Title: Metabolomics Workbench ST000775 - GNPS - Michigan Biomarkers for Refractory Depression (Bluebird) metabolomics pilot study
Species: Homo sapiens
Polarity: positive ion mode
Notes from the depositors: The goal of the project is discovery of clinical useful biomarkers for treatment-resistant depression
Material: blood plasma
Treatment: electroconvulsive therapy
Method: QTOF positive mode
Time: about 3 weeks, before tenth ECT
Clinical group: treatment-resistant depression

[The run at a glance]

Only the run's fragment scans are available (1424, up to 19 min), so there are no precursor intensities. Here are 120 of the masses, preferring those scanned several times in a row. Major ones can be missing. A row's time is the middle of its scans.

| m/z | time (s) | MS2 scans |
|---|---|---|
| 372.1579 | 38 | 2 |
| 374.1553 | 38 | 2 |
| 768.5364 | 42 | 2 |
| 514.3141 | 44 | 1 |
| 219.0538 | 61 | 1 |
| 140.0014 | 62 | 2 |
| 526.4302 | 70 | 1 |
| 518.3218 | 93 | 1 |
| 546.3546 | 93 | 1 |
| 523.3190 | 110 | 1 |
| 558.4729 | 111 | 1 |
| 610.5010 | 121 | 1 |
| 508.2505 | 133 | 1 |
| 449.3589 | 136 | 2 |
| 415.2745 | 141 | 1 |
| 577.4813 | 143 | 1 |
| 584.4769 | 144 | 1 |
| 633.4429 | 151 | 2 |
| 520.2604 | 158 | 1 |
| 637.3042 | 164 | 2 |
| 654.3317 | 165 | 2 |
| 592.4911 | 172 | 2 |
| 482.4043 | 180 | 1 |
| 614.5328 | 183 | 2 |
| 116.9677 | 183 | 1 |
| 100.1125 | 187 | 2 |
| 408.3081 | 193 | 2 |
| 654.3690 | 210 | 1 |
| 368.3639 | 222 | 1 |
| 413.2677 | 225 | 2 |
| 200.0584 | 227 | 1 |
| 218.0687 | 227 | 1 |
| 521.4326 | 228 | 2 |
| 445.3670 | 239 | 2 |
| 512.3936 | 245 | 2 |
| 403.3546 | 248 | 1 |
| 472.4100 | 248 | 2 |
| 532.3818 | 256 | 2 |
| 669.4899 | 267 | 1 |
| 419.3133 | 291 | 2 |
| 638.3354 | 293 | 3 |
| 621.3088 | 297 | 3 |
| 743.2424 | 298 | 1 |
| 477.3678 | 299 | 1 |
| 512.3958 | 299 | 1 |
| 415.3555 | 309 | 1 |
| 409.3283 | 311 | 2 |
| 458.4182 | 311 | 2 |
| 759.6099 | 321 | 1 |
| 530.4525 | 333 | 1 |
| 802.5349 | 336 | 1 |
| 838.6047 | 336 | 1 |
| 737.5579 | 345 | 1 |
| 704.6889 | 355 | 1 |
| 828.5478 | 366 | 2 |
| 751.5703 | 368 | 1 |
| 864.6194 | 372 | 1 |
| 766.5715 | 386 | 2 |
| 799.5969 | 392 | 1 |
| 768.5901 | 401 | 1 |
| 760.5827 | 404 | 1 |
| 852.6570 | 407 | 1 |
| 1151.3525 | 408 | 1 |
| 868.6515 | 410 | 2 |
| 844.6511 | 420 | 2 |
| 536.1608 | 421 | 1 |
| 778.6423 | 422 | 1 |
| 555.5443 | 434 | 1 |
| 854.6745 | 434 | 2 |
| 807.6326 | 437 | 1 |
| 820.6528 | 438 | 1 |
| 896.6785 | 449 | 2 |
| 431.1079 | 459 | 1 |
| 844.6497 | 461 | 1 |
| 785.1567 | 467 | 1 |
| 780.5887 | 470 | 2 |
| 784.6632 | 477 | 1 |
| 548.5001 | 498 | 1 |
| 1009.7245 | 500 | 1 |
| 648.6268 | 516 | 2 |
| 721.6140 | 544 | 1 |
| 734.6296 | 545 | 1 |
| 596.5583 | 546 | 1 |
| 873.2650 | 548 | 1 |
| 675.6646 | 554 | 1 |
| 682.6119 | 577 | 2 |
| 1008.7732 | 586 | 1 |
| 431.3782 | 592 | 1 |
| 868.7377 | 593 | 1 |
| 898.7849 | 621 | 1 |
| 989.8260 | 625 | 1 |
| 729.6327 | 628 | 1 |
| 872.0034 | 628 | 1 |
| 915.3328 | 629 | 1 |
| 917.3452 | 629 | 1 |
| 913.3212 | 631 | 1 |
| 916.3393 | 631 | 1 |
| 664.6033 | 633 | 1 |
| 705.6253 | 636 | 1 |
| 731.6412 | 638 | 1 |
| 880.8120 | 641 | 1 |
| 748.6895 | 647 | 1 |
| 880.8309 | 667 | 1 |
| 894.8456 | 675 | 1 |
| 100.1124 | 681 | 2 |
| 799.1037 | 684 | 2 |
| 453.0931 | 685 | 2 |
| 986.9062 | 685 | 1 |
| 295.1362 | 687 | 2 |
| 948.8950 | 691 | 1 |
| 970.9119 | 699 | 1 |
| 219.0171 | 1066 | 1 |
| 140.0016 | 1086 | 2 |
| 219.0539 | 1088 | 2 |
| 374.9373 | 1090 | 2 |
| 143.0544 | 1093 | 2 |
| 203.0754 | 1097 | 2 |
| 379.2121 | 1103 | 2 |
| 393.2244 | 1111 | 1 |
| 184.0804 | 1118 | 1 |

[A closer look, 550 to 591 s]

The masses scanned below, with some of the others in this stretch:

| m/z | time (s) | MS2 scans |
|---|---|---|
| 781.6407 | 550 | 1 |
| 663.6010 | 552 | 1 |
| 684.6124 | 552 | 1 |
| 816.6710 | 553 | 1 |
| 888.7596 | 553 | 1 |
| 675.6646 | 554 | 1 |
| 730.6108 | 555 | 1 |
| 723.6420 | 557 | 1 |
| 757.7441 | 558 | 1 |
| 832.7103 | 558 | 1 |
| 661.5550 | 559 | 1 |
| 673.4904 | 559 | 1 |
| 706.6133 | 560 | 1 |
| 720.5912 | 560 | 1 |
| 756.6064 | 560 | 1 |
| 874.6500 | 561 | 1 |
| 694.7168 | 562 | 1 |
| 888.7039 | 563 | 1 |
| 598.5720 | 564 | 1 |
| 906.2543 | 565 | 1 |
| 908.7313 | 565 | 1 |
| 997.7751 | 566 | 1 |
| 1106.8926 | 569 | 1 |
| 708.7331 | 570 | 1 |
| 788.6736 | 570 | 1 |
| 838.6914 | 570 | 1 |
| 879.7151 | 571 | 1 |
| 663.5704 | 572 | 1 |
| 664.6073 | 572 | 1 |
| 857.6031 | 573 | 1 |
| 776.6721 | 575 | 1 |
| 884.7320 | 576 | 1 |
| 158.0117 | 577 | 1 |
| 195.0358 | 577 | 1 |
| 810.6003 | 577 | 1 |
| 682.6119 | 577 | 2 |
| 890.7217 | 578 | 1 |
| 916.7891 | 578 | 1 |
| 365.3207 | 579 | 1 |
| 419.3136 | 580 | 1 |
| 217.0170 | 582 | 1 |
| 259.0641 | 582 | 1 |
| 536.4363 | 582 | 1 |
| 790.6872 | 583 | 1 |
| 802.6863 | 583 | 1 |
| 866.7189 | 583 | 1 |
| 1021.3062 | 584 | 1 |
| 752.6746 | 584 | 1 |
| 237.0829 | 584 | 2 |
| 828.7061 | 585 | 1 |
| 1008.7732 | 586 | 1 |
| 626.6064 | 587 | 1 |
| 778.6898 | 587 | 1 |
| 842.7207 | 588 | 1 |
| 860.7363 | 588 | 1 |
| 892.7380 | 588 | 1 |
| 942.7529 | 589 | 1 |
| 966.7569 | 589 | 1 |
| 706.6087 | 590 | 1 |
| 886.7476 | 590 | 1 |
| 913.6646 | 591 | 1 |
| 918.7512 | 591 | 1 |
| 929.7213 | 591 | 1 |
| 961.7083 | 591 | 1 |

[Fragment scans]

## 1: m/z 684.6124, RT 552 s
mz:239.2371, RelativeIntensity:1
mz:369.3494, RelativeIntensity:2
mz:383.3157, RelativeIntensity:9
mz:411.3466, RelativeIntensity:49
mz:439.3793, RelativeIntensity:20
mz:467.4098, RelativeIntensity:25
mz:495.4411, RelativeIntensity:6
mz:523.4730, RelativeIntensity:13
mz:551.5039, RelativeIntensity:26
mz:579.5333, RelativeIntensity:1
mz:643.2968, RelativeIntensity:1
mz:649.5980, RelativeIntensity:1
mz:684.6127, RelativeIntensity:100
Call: Lipid: TG 38:0 (C41H78O6, [M+NH4]+).
Peak assignments: 684.6127 precursor; 551.5039 C35H67O4+; 523.4730 C33H63O4+; 495.4411 C31H59O4+; 467.4098 C29H55O4+; 439.3793 C27H51O4+; 411.3466 C25H47O4+; 383.3157 C23H43O4+

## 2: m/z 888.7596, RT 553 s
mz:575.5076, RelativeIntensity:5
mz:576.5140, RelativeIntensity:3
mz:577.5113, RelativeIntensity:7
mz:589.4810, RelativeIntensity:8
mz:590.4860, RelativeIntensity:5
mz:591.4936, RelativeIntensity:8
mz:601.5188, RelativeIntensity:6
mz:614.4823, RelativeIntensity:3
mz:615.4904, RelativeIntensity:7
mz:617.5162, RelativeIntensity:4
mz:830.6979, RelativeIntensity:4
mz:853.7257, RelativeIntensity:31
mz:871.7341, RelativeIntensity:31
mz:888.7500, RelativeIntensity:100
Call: Precursor loses NH3 to 871.7341, H2O + NH3 to 853.7257. Formula: undetermined. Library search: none.

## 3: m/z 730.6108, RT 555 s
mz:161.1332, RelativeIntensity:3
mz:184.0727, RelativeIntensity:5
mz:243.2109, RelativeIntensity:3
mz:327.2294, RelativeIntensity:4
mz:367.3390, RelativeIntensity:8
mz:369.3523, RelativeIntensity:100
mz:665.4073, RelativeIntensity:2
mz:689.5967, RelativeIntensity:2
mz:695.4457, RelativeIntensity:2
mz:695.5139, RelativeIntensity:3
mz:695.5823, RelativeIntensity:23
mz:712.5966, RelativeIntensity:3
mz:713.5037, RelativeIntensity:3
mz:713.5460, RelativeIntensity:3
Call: Probably CE 22:6;O, C49H76O3, as [M+NH4]+.
Peak assignments: 695.5823 C49H75O2+; 369.3523 C27H45+; 367.3390 C27H43+

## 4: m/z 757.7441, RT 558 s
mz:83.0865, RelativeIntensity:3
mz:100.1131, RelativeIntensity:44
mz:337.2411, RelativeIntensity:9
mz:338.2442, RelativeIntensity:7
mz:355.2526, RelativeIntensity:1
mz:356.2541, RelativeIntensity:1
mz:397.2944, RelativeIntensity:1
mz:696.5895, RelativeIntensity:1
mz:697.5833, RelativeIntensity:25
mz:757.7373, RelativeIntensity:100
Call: Low-mass fragments fit 100.1131 C6H14N+, 83.0865 C6H11+. Formula: undetermined. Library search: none.

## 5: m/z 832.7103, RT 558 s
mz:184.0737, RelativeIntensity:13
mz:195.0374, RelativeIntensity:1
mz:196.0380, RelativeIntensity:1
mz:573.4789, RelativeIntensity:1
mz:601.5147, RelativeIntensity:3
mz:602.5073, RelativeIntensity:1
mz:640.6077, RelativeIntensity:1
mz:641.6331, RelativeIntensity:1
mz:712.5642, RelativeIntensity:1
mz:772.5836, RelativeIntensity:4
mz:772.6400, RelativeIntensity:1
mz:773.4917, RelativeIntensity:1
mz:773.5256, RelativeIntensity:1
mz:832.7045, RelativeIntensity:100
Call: Lipid: PC O-40:0 (C48H98NO7P, [M+H]+).
Peak assignments: 184.0737 C5H15NO4P+

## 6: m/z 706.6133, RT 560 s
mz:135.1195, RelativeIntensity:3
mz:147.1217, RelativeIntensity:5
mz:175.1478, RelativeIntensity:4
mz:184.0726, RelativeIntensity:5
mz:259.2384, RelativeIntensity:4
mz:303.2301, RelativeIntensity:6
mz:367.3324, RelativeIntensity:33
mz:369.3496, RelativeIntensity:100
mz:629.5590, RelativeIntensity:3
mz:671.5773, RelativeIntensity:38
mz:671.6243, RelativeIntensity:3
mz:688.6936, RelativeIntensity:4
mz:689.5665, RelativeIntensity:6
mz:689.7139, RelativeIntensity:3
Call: Composition C47H80NO3+; not identified further. A better scan would help confirm this.

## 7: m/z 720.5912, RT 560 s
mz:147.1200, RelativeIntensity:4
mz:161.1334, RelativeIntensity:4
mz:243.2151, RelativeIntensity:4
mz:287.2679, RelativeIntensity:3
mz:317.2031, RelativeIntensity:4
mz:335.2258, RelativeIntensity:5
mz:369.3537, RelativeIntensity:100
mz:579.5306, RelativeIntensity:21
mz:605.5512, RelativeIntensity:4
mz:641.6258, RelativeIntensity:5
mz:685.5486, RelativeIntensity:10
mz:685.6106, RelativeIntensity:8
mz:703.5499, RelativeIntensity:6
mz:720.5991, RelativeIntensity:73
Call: Tentatively CCCCCC(O)C=CC1C(=O)C=CC1CC=CCCCC(=O)OC1CCC2(C)C(=CCC3C2CCC2(C)C(C(C)CCCC(C)C)CCC32)C1 (C47H74O4, [M+NH4]+). Likely class: Steroids and steroid derivatives. A better scan would help confirm this.
Candidates for C47H74O4 [M+NH4]+, with the chance of each: CCCCCC(O)C=CC1C(=O)C=CC1CC=CCCCC(=O)OC1CCC2(C)C(=CCC3C2CCC2(C)C(C(C)CCCC(C)C)CCC32)C1: 0.56; none of these: 0.44
Peak assignments: 720.5991 precursor; 369.3537 C27H45+; 161.1334 C12H17+

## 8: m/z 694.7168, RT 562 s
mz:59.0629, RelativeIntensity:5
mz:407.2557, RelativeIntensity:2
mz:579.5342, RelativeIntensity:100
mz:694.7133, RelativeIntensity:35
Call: Likely inorganic or metal-containing ion.

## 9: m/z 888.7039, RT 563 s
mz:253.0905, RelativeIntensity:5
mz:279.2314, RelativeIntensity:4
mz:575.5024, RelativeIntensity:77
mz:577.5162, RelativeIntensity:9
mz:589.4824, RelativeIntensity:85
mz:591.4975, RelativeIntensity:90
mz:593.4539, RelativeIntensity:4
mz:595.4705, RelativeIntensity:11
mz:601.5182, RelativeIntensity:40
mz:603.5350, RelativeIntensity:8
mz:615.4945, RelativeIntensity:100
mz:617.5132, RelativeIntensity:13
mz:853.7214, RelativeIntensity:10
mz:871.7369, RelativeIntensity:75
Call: Composition C57H94NO6+; not identified further. Likely class: Glycerolipids.
Peak assignments: 617.5132 C39H69O5+; 603.5350 C39H71O4+; 601.5182 C39H69O4+; 595.4705 C39H63O4+; 591.4975 C37H67O5+; 589.4824 C37H65O5+; 575.5024 C37H67O4+; 279.2314 C18H31O2+

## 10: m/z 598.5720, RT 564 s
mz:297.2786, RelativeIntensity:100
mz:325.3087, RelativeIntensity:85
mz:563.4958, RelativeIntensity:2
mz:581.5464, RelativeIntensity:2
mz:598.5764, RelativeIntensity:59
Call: Formula candidates: C37H76NO4+ 0.39. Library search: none.

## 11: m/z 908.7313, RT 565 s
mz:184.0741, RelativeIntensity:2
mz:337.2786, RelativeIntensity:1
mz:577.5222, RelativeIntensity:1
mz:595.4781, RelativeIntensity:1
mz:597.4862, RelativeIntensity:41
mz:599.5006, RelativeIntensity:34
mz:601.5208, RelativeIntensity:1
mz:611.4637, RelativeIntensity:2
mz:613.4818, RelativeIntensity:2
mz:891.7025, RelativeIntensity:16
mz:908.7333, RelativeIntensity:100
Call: Likely formula C57H94O7 ([M+NH4]+, ion C57H98NO7+).

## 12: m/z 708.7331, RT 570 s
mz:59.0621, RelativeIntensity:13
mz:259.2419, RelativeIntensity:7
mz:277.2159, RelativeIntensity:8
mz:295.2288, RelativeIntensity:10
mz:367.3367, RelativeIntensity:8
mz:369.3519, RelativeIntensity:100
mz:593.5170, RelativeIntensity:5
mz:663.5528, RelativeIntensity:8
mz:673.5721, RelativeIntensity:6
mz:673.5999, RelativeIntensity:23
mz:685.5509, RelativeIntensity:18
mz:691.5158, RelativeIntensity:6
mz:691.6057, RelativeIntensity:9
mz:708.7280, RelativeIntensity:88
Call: Formula candidates: C50H94N+ 0.10. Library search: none.

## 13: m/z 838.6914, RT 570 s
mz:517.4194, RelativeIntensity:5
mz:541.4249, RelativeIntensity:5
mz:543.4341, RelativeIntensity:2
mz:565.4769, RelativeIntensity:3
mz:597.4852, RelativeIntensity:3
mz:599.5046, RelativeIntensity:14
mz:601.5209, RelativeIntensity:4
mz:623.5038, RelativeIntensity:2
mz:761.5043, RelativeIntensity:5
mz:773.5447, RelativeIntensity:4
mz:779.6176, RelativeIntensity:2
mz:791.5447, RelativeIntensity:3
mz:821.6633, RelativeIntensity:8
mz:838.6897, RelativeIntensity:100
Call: triacylglycerol; TG 50:7; C53H88O6; [M+NH4]+.
Peak assignments: 838.6897 precursor; 821.6633 C53H89O6+; 779.6176 C50H83O6+; 623.5038 C41H67O4+; 601.5209 C39H69O4+; 599.5046 C39H67O4+; 597.4852 C39H65O4+; 541.4249 C35H57O4+

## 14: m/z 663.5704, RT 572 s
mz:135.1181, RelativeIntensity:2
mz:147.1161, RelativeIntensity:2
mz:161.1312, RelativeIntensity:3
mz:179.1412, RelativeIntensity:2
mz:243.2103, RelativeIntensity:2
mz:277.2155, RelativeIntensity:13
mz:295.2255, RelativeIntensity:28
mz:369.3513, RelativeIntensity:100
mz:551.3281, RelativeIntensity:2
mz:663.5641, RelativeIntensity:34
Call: Likely formula C45H74O3 ([M+H]+, ion C45H75O3+). Likely class: Steroids and steroid derivatives.
Candidates for C45H74O3 [M+H]+, with the chance of each: CCCCCc1oc(CCCCCCC(=O)OC2CCC3(C)C(=CCC4C3CCC3(C)C(C(C)CCCC(C)C)CCC43)C2)c(C)c1C: 0.14; none of these: 0.86
Peak assignments: 369.3513 C27H45+; 295.2255 C18H31O3+; 277.2155 C18H29O2+

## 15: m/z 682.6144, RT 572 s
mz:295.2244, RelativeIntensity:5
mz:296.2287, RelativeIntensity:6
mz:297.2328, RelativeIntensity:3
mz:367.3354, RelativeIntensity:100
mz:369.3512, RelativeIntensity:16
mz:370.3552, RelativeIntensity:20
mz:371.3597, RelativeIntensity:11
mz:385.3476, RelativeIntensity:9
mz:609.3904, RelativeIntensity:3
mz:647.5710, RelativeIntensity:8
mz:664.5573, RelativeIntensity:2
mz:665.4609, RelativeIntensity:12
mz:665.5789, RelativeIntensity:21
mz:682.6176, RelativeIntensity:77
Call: Probably CE 18:2;O, C45H76O3, as [M+NH4]+. A better scan would help confirm this.
Peak assignments: 682.6176 precursor; 385.3476 C27H45O+; 369.3512 C27H45+; 367.3354 C27H43+

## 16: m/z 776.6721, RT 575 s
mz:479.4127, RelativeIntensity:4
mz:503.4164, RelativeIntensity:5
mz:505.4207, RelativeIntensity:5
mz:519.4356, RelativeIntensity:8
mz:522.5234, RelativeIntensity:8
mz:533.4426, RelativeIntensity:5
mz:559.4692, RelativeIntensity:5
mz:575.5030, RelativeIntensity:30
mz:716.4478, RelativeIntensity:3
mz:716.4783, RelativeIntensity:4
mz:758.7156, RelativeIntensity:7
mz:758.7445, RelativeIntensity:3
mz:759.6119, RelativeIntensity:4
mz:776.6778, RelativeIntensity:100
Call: Best ion formula, uncertain: C48H90NO6+. Likely class: Glycerolipids.
Peak assignments: 776.6778 precursor; 575.5030 C37H67O4+; 533.4426 C33H59NO4+•; 522.5234 C34H68NO2+; 479.4127 C30H55O4+

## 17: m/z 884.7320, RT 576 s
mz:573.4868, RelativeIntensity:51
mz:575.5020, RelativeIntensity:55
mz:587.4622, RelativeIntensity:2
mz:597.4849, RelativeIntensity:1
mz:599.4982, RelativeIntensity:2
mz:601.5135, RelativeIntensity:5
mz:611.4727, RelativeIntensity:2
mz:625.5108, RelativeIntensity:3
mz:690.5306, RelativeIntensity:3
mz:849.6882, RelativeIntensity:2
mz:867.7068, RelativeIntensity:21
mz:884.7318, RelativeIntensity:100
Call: Best ion formula, uncertain: C55H98NO7+.
Peak assignments: 884.7318 precursor; 867.7068 C55H95O7+; 690.5306 C41H72NO7+; 611.4727 C39H63O5+; 575.5020 C37H67O4+; 573.4868 C37H65O4+

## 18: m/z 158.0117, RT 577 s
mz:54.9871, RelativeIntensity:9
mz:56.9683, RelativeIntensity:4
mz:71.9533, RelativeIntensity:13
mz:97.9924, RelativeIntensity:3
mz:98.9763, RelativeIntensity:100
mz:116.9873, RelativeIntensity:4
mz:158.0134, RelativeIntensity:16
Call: Likely inorganic or metal-containing ion.

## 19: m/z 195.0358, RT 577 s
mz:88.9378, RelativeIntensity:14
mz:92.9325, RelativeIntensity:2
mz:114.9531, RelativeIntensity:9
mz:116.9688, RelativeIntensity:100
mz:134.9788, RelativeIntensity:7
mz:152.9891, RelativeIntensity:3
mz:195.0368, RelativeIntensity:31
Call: Likely inorganic or metal-containing ion.

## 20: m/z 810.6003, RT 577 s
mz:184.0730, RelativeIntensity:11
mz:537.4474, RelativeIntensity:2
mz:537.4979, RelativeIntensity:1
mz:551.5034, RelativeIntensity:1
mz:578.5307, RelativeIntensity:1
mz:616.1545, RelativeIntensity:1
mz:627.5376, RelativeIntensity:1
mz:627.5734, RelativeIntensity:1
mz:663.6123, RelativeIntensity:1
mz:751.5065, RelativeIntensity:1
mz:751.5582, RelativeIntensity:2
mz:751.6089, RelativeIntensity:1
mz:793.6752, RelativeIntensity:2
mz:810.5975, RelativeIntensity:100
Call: Likely formula C46H84NO8P ([M+H]+, ion C46H85NO8P+). Likely class: Glycerophospholipids.
Peak assignments: 810.5975 precursor; 627.5734 C42H75O3+; 627.5376 C41H71O4+; 551.5034 C35H67O4+; 537.4474 C33H62O3P+; 184.0730 C5H15NO4P+

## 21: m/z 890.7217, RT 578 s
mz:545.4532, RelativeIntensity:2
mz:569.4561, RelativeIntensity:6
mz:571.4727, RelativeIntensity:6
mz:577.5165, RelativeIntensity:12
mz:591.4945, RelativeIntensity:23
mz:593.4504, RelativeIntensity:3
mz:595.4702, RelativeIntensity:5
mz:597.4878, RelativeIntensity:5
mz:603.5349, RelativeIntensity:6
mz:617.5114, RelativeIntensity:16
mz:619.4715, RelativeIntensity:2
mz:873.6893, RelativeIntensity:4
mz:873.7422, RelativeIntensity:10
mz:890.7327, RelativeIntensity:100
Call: Composition C57H96NO6+; not identified further. Likely class: Glycerolipids.
Peak assignments: 890.7327 precursor; 619.4715 C41H63O4+; 617.5114 C39H69O5+; 603.5349 C39H71O4+; 597.4878 C39H65O4+; 595.4702 C39H63O4+; 577.5165 C37H69O4+; 571.4727 C37H63O4+; 569.4561 C37H61O4+

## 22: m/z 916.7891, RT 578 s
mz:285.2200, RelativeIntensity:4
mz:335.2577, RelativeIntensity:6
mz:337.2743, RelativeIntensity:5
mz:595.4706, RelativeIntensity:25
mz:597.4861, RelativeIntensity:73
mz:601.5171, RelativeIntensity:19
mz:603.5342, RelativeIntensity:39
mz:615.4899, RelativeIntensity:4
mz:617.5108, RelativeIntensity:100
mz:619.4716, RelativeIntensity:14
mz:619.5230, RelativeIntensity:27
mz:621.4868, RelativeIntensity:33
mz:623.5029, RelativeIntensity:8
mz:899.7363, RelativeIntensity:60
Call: Best ion formula, uncertain: C57H106NO7+. A better scan would help confirm this.

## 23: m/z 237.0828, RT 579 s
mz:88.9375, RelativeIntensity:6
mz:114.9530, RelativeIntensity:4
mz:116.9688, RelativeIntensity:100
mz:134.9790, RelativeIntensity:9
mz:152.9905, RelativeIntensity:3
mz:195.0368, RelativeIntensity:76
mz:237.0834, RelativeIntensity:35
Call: Likely inorganic or metal-containing ion.

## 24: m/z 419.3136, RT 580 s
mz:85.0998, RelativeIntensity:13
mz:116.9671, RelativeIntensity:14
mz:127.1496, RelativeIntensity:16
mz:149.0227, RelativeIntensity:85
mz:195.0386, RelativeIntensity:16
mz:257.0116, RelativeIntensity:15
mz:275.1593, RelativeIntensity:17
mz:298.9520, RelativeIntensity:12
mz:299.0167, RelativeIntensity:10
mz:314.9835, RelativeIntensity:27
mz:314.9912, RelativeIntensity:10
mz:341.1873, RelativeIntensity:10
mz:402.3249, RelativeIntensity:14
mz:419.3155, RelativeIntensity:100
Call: Composition C26H43O4+; not identified further.

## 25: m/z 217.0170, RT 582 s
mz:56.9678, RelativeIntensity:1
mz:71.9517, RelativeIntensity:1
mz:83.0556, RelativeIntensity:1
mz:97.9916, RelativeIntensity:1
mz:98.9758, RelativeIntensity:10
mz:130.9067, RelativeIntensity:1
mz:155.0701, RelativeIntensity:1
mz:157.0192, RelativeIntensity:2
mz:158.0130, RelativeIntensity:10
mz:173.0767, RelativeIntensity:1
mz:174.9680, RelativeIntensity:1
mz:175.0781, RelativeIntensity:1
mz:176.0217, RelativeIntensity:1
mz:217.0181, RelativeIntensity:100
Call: Probably not a sample metabolite as such: iron adduct ion, FeC10H11NO+.

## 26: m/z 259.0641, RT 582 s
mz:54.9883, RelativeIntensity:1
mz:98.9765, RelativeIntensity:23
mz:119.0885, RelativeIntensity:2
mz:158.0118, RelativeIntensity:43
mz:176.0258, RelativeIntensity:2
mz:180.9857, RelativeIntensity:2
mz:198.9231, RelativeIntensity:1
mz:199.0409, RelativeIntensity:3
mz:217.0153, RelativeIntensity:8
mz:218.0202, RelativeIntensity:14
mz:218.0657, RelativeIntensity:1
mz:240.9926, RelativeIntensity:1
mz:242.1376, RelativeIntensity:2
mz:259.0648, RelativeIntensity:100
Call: Probably not a sample metabolite as such: iron adduct ion, FeC13H17NO+.

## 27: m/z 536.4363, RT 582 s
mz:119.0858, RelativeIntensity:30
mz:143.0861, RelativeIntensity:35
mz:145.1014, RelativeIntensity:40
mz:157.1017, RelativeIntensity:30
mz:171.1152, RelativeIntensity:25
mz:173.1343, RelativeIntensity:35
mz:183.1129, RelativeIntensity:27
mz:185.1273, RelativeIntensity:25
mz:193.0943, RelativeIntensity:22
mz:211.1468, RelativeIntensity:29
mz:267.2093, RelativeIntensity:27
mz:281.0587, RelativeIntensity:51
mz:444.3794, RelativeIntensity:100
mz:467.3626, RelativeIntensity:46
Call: Low-mass fragments fit 157.1017 C12H13+, 145.1014 C11H13+, 143.0861 C11H11+, 119.0858 C9H11+. Formula: undetermined. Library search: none.

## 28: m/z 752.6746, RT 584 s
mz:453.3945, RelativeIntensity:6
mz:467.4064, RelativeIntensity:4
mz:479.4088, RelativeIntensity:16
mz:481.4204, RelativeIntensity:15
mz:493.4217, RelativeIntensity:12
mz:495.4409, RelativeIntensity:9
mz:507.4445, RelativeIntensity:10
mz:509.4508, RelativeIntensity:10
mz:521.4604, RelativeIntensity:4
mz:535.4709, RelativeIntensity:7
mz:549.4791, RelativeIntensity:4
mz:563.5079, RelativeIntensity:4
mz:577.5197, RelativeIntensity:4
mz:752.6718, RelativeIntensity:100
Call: Precursor ion composition C46H90NO6+; no structure assigned.
Peak assignments: 752.6718 precursor; 577.5197 C37H69O4+; 563.5079 C36H67O4+; 549.4791 C34H63NO4+•; 535.4709 C34H63O4+; 521.4604 C33H61O4+; 507.4445 C32H59O4+; 495.4409 C31H59O4+; 479.4088 C30H55O4+; 453.3945 C28H53O4+

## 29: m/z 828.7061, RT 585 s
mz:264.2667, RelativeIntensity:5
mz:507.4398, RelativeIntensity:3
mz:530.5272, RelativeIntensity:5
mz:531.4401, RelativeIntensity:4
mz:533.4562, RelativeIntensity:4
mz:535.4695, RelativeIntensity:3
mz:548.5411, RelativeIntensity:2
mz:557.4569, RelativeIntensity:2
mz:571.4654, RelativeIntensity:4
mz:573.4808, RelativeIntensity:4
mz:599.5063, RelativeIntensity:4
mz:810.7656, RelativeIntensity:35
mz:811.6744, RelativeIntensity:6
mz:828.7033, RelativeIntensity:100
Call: Best ion formula, uncertain: C52H94NO6+.

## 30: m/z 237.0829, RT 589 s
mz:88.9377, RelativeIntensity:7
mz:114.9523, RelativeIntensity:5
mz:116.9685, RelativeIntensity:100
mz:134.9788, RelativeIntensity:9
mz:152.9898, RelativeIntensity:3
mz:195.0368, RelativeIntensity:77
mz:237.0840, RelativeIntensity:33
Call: Likely inorganic or metal-containing ion.

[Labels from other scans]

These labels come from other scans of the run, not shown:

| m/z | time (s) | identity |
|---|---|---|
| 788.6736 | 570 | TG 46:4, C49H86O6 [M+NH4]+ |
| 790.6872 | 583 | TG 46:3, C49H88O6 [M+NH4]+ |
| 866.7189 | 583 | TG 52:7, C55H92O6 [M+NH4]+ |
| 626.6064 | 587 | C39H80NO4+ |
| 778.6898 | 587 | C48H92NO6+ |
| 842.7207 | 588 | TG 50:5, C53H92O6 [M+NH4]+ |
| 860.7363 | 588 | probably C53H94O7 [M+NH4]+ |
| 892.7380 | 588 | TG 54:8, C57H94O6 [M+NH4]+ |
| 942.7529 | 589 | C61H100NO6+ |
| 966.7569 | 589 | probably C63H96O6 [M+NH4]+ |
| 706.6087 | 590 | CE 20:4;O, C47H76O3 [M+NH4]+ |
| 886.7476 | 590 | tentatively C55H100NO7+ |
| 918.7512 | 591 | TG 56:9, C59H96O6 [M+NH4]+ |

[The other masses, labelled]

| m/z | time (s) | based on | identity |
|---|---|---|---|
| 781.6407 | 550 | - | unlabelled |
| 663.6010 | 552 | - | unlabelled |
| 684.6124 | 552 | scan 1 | TG 38:0, C41H78O6 [M+NH4]+ |
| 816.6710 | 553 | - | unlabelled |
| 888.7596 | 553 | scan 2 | unlabelled |
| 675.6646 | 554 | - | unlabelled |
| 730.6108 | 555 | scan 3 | likely CE 22:6;O, C49H76O3 [M+NH4]+ |
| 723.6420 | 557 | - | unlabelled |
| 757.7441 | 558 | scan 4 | unlabelled |
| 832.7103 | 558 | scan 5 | PC O-40:0, C48H98NO7P [M+H]+ |
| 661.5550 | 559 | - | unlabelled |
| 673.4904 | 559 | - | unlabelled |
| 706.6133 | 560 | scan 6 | probably C47H80NO3+ |
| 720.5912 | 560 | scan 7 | tentatively CCCCCC(O)C=CC1C(=O)C=CC1CC=CCCCC(=O)OC1CCC2(C)C(=CCC3C2CCC2(C)C(C(C)CCCC(C)C)CCC32)C1, C47H74O4 [M+NH4]+ |
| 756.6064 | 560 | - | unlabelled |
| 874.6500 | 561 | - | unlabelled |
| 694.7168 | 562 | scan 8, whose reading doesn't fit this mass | unlabelled |
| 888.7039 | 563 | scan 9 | C57H94NO6+ |
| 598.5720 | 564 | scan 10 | unlabelled |
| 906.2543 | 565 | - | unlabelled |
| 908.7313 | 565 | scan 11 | probably C57H94O7 [M+NH4]+ |
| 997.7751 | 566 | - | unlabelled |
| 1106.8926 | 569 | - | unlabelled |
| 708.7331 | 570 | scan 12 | unlabelled |
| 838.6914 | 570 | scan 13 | TG 50:7, C53H88O6 [M+NH4]+ |
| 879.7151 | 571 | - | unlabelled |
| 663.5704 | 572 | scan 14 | probably C45H74O3 [M+H]+ |
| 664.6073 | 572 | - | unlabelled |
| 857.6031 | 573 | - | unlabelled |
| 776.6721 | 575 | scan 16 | tentatively C48H90NO6+ |
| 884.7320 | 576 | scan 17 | tentatively C55H98NO7+ |
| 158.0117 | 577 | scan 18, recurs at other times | probably an inorganic or metal-containing ion (perhaps background, or a peak's tail) |
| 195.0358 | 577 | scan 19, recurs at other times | probably an inorganic or metal-containing ion (perhaps background, or a peak's tail) |
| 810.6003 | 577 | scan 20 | probably C46H84NO8P [M+H]+ |
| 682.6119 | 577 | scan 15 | likely CE 18:2;O, C45H76O3 [M+NH4]+ |
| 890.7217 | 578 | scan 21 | C57H96NO6+ |
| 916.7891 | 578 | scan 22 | tentatively C57H106NO7+ |
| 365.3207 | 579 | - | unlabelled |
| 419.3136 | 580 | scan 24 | probably C26H43O4+ |
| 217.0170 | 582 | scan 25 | probably an iron adduct ion |
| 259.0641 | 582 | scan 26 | probably an iron adduct ion |
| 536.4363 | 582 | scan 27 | unlabelled |
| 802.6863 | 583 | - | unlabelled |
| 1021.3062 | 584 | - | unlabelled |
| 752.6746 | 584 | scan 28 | C46H90NO6+ |
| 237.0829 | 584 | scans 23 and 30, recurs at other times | probably an inorganic or metal-containing ion (perhaps background, or a peak's tail) |
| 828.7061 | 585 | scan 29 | tentatively C52H94NO6+ |
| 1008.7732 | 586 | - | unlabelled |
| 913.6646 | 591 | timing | probably [M+K]+ of the molecule that gives 892.7380 (TG 54:8) |
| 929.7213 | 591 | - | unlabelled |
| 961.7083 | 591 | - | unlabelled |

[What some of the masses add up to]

- At 588 s, 2 masses probably come from one molecule, TG 54:8 (C57H94O6): 892.7380 [M+NH4]+ and 913.6646 [M+K]+.